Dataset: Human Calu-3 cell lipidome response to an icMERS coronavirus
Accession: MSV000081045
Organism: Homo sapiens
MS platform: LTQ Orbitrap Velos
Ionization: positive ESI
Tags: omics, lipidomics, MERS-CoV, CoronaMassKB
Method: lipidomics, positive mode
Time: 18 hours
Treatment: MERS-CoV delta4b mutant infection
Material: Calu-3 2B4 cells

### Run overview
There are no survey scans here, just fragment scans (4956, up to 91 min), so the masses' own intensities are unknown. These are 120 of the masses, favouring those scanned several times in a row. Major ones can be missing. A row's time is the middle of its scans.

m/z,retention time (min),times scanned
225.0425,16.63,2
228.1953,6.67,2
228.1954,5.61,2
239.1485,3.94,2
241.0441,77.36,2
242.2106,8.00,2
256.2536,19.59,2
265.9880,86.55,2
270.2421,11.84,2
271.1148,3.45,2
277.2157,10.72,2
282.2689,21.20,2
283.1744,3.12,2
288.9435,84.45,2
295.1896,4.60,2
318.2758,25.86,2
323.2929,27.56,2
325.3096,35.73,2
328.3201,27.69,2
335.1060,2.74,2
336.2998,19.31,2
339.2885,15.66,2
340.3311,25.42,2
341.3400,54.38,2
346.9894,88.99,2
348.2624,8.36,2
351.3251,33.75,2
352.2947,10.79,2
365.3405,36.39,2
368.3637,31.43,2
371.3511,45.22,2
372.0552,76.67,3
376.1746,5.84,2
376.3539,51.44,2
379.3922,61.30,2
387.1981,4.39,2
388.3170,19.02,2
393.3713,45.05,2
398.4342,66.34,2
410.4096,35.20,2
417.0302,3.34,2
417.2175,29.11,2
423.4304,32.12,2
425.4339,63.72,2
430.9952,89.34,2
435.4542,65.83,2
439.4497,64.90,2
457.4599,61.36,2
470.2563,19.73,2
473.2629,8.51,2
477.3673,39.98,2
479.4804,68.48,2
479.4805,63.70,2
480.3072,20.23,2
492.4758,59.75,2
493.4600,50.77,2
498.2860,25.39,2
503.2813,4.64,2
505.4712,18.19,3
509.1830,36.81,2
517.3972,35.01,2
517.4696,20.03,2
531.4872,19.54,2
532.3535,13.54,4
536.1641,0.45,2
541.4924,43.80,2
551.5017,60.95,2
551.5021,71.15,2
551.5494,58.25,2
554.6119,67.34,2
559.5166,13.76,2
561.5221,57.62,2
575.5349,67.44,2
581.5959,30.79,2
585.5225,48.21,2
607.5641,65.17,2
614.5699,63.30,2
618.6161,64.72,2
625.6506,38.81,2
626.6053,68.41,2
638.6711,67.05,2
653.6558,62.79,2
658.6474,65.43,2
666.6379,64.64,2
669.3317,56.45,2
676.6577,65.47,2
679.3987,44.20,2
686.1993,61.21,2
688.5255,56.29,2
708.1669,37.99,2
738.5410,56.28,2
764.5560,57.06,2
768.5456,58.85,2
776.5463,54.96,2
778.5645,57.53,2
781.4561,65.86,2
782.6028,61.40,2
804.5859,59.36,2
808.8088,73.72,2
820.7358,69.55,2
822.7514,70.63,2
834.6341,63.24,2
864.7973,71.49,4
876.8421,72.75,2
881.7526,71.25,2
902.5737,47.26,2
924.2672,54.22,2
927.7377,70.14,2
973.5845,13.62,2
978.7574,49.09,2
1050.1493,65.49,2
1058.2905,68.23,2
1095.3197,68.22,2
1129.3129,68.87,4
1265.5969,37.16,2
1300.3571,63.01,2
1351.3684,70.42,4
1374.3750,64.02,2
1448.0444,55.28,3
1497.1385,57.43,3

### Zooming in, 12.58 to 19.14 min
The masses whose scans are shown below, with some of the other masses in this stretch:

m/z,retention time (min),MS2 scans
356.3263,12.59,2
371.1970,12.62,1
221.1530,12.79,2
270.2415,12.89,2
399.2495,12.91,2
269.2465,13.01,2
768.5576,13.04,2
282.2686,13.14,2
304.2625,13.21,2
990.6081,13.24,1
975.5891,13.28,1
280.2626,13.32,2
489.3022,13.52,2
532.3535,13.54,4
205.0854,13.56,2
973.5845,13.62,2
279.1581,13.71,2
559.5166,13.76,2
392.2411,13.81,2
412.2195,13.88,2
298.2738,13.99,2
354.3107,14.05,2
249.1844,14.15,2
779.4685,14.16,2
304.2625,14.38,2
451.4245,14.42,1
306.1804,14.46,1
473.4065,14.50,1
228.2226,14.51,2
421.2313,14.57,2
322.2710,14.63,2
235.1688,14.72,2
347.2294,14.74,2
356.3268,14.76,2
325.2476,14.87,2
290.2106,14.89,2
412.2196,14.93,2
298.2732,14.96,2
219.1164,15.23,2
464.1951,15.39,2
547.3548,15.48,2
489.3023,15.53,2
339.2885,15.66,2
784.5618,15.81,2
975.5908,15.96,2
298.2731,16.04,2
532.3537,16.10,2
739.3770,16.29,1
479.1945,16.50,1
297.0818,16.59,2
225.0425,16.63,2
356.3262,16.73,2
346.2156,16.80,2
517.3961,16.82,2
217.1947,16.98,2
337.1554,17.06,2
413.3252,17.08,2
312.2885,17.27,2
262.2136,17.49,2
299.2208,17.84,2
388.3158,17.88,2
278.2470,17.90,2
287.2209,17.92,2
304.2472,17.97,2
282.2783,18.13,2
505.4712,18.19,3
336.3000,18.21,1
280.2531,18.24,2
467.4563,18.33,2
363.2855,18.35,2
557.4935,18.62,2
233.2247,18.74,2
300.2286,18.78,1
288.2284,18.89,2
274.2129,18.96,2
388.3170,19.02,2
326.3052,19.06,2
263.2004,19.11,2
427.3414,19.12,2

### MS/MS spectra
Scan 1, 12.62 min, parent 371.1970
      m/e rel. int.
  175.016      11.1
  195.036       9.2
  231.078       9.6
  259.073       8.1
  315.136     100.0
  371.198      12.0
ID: Level 4: C19H32O5P+.
Assigned peaks:
  175.016 C6H8O4P+
  231.078 C10H16O4P+
  259.073 C11H16O5P+
  315.136 C15H24O5P+
  371.198 precursor

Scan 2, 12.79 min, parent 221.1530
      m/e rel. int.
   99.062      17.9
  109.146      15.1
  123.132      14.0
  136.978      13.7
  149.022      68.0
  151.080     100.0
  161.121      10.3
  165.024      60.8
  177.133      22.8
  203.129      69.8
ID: Composition C14H21O2+; not identified further. A better scan would help confirm this. Some main peaks are unassigned, so the spectrum may be mixed.

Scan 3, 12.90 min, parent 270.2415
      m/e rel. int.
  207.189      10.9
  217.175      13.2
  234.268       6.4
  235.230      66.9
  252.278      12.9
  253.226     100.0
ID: Best ion formula, uncertain: C16H32NO2+. A better scan would help confirm this. Some main peaks are unassigned, so the spectrum may be mixed.

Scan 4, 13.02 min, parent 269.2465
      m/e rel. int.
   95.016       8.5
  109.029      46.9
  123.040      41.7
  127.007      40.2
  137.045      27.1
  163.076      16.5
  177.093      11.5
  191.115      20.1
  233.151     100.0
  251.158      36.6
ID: Best ion formula, uncertain: C17H33O2+. Some main peaks are unassigned, so the spectrum may be mixed.

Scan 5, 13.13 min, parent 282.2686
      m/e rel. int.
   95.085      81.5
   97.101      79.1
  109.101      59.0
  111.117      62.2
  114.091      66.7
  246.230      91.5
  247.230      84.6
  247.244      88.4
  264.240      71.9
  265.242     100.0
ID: No formula scored well. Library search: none.

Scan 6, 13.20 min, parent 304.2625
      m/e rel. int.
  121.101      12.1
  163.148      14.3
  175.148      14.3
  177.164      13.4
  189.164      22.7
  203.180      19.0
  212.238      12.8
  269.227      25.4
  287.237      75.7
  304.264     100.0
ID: Ion C20H34NO+, likely [M+H]+ of C20H33NO; structure open. Class: Fatty Acyls.
Assigned peaks:
  121.101 C9H13+
  163.148 C12H19+
  175.148 C13H19+
  177.164 C13H21+
  189.164 C14H21+
  203.180 C15H23+
  212.238 C14H30N+
  269.227 C20H29+
  287.237 C20H31O+
  304.264 precursor

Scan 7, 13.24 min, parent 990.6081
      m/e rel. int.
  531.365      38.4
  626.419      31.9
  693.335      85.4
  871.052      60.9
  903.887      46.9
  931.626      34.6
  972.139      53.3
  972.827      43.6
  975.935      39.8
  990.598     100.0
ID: Best ion formula, uncertain: C58H90NO8P2+. Another ion of the same compound would help confirm this. Some main peaks are unassigned, so the spectrum may be mixed.

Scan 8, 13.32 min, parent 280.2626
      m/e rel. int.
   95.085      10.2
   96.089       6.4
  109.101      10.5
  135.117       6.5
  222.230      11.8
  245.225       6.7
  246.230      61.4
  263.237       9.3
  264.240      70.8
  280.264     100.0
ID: Best ion formula, uncertain: C18H34NO+. A better scan would help confirm this. Some main peaks are unassigned, so the spectrum may be mixed.

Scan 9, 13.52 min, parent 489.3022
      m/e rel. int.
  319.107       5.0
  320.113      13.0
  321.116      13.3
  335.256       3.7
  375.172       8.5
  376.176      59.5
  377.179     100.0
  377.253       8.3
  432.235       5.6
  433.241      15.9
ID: Best ion formula, uncertain: C29H44O4P+. The selected precursor is its M+2 isotope peak.

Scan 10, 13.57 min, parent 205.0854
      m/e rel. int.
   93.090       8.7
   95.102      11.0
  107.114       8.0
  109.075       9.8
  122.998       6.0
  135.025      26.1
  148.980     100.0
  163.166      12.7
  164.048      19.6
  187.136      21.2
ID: Best ion formula, uncertain: C12H13O3+. A better scan would help confirm this. Some main peaks are unassigned, so the spectrum may be mixed.

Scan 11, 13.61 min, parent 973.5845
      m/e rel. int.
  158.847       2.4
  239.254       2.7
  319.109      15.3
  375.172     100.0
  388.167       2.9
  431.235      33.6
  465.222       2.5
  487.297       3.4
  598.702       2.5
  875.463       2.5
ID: Best ion formula, uncertain: C58H87O8P2+.
Assigned peaks:
  319.109 C17H20O4P+
  375.172 C21H28O4P+
  431.235 C25H36O4P+

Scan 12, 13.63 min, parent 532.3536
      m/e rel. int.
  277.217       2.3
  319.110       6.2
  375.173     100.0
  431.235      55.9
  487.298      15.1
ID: Neutral losses: C2H7N to 487.298. Ranked ion formulas (unconfirmed): C31H51NO4P+ 0.40. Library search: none.

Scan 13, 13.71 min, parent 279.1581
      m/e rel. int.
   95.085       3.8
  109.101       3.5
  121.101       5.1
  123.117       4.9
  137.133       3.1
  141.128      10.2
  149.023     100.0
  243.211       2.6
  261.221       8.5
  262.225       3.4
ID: Ion C16H23O4+, likely [M+H]+ of C16H22O4; structure open. Class: Benzene and substituted derivatives.
Assigned peaks:
  121.101 C9H13+
  123.117 C9H15+
  141.128 C9H17O+
  149.023 C8H5O3+

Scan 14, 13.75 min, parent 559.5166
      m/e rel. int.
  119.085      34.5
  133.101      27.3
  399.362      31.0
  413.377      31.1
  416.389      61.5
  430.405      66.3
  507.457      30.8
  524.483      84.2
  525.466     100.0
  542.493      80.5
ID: Best ion formula, uncertain: C36H67N2O2+. Another ion of the same compound would help confirm this.
Assigned peaks:
  119.085 C9H11+
  133.101 C10H13+
  399.362 C28H47O+
  413.377 C29H49O+
  416.389 C28H50NO+
  430.405 C29H52NO+
  524.483 C36H62NO+
  542.493 C36H64NO2+

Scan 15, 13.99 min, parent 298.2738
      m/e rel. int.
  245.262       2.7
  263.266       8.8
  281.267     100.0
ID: Best ion formula, uncertain: C18H36NO2+. Some main peaks are unassigned, so the spectrum may be mixed.

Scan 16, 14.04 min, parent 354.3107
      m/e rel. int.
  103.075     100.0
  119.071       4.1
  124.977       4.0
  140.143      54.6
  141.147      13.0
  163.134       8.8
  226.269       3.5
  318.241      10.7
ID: Reads as siloxane background ion. A better scan would help confirm this.

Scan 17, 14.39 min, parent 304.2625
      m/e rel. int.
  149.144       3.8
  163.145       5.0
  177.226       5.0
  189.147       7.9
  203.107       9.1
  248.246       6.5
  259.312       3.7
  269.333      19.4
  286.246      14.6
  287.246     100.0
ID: Best ion formula, uncertain: C20H34NO+. Some main peaks are unassigned, so the spectrum may be mixed.

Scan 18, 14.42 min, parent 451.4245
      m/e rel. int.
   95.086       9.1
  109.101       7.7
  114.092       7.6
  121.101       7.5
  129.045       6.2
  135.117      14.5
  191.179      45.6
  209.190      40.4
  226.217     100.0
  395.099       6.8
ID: Composition C28H55N2O2+; not identified further.
Assigned peaks:
  95.086 C7H11+
  109.101 C8H13+
  114.092 C6H12NO+
  121.101 C9H13+
  135.117 C10H15+
  191.179 C14H23+
  209.190 C14H25O+
  226.217 C14H28NO+

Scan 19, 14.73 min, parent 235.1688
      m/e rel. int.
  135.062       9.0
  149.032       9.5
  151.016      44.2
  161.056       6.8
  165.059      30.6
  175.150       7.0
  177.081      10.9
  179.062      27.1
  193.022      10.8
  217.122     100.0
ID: Composition C15H23O2+; not identified further. A better scan would help confirm this. Some main peaks are unassigned, so the spectrum may be mixed.

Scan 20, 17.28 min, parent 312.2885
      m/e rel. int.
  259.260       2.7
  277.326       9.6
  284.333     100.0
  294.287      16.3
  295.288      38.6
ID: Best ion formula, uncertain: C19H38NO2+. A better scan would help confirm this. Some main peaks are unassigned, so the spectrum may be mixed.

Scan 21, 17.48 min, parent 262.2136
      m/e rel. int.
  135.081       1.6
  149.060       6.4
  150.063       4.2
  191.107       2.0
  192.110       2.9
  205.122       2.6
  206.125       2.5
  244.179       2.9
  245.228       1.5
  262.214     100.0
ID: No formula scored well. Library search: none.

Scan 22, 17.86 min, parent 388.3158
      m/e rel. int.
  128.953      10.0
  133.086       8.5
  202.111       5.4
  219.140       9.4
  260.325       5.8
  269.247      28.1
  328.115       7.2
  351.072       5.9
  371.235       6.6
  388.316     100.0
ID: No formula scored well. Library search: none.

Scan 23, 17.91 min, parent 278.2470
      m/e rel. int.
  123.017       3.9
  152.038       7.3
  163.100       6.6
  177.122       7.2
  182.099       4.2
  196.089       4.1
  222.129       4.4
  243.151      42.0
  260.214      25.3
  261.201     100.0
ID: Best ion formula, uncertain: C18H32NO+. Some main peaks are unassigned, so the spectrum may be mixed.

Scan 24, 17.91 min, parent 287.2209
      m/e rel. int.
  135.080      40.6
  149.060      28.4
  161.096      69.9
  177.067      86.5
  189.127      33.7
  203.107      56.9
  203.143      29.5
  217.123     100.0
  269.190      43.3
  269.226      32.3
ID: Composition C16H31O4+; not identified further. A better scan would help confirm this.

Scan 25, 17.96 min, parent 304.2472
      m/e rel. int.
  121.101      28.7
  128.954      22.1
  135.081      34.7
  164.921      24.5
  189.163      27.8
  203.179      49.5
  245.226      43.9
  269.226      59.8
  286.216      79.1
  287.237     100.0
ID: Best ion formula, uncertain: C16H34NO4+. A better scan would help confirm this.

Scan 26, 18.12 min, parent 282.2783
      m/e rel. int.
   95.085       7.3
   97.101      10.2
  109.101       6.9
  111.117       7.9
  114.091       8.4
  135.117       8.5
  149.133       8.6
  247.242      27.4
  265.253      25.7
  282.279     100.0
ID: A weak lead: FA 18:1 amide, C18H35NO, [M+H]+.
Assigned peaks:
  95.085 C7H11+
  97.101 C7H13+
  109.101 C8H13+
  111.117 C8H15+
  114.091 C6H12NO+
  135.117 C10H15+
  149.133 C11H17+
  247.242 C18H31+
  265.253 C18H33O+
  282.279 precursor

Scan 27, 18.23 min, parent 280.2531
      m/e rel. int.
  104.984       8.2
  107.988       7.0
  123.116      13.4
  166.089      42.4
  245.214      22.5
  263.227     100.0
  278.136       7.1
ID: Neutral losses: NH3 to 263.227. No formula scored well. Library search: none.

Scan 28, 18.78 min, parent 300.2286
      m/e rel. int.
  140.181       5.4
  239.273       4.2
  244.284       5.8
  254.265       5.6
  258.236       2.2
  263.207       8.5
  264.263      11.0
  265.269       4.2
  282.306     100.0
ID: Composition C18H31NNaO+; not identified further. Another ion of the same compound would help confirm this. Some main peaks are unassigned, so the spectrum may be mixed.

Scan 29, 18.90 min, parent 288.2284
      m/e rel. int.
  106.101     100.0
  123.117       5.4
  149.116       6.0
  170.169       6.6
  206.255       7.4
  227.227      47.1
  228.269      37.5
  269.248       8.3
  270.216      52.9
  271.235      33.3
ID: Composition C17H31NNaO+; not identified further. Another ion of the same compound would help confirm this. Some main peaks are unassigned, so the spectrum may be mixed.

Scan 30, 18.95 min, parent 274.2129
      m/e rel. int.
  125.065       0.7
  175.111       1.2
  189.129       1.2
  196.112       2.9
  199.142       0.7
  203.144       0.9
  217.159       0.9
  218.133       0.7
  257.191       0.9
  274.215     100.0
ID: Best ion formula, uncertain: C16H29NNaO+. Another ion of the same compound would help confirm this.

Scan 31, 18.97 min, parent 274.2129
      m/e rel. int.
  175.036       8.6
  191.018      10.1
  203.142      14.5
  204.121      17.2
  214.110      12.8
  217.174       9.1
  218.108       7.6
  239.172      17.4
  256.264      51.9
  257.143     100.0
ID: Composition C16H29NNaO+; not identified further. Another ion of the same compound would help confirm this. Some main peaks are unassigned, so the spectrum may be mixed.

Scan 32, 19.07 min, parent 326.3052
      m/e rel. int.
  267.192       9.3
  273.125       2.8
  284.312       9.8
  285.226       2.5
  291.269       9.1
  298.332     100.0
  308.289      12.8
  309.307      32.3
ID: Composition C20H40NO2+; not identified further. A better scan would help confirm this. Some main peaks are unassigned, so the spectrum may be mixed.

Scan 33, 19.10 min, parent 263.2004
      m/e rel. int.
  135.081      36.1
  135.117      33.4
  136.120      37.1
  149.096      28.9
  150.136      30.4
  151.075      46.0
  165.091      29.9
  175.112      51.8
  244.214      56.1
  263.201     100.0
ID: Best ion formula, uncertain: C17H27O2+.
Assigned peaks:
  135.081 C9H11O+
  135.117 C10H15+
  149.096 C10H13O+
  151.075 C9H11O2+
  165.091 C10H13O2+
  175.112 C12H15O+
  263.201 precursor
Chance of each structure for C17H26O2 [M+H]+:
  CC(C)=CCCC(C)=CCCC1(C)C2COC(=O)C21: 14%
  CC(C)=CCCC(C)=CCCC1(C)OC(=O)C2CC21: 5%
  3-(Dodeca-1,11-dien-1-yl)-5-methylfuran-2(5H)-one, C=CCCCCCCCCC=CC1=CC(C)OC1=O: 4%
  something else: 77%

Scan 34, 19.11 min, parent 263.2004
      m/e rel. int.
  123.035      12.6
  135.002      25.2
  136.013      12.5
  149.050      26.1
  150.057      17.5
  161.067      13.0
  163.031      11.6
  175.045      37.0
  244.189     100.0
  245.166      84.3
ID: Best ion formula, uncertain: C17H27O2+. A better scan would help confirm this. Some main peaks are unassigned, so the spectrum may be mixed.

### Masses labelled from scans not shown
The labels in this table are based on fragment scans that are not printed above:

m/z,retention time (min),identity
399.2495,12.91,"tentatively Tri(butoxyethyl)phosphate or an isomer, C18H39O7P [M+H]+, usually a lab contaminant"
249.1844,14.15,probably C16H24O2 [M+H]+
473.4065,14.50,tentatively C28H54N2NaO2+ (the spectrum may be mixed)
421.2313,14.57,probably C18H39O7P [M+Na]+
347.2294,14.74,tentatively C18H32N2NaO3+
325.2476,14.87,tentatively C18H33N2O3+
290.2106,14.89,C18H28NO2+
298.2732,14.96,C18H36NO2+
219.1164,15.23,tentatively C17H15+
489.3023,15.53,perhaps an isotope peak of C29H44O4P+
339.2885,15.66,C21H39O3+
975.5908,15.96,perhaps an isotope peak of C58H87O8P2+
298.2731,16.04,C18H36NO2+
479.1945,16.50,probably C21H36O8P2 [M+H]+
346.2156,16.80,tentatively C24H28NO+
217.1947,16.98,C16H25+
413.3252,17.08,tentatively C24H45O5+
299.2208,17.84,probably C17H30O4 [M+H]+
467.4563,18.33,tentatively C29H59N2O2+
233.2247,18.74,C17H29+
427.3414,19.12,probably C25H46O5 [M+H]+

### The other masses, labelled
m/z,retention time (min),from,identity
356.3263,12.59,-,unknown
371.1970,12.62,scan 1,C19H32O5P+
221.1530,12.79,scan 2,probably C14H21O2+ (the spectrum may be mixed)
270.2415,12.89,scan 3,tentatively C16H32NO2+ (the spectrum may be mixed)
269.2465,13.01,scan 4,tentatively C17H33O2+ (the spectrum may be mixed)
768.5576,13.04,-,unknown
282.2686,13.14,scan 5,unknown
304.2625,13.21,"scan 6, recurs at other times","probably C20H33NO [M+H]+ (perhaps background, or a peak's tail)"
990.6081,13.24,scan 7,tentatively C58H90NO8P2+ (the spectrum may be mixed)
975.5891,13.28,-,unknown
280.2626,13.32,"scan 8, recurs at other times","tentatively C18H34NO+ (the spectrum may be mixed) (perhaps background, or a peak's tail)"
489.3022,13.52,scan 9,perhaps an isotope peak of C29H44O4P+
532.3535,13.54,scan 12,unknown
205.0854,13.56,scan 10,tentatively C12H13O3+ (the spectrum may be mixed)
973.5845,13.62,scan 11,tentatively C58H87O8P2+
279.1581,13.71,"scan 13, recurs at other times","probably C16H22O4 [M+H]+ (perhaps background, or a peak's tail)"
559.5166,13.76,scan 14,tentatively C36H67N2O2+
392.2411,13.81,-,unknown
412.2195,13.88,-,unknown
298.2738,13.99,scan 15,tentatively C18H36NO2+ (the spectrum may be mixed)
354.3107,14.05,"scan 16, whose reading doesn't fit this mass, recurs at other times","unknown (perhaps background, or a peak's tail)"
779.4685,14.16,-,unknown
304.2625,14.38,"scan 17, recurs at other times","tentatively C20H34NO+ (the spectrum may be mixed) (perhaps background, or a peak's tail)"
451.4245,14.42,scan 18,C28H55N2O2+
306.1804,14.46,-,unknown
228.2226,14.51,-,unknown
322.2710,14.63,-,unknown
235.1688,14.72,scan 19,probably C15H23O2+ (the spectrum may be mixed)
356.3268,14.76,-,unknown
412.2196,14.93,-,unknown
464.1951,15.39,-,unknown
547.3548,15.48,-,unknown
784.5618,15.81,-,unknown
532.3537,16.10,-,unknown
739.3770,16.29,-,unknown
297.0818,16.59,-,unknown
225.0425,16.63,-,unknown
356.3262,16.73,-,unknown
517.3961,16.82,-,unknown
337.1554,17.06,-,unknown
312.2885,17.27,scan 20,tentatively C19H38NO2+ (the spectrum may be mixed)
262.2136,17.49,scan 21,unknown
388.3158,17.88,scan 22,unknown
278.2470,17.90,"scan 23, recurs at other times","tentatively C18H32NO+ (the spectrum may be mixed) (perhaps background, or a peak's tail)"
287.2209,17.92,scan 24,probably C16H31O4+
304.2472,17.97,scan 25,tentatively C16H34NO4+
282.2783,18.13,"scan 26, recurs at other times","tentatively FA 18:1 amide, C18H35NO [M+H]+, usually a lab contaminant (perhaps background, or a peak's tail)"
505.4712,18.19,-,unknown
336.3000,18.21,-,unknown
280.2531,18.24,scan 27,unknown
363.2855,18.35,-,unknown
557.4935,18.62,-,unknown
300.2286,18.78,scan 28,probably C18H31NNaO+ (the spectrum may be mixed)
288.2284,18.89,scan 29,probably C17H31NNaO+ (the spectrum may be mixed)
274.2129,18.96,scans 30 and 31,tentatively C16H29NNaO+
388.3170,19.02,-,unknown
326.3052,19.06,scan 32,probably C20H40NO2+ (the spectrum may be mixed)
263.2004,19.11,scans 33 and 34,tentatively C17H27O2+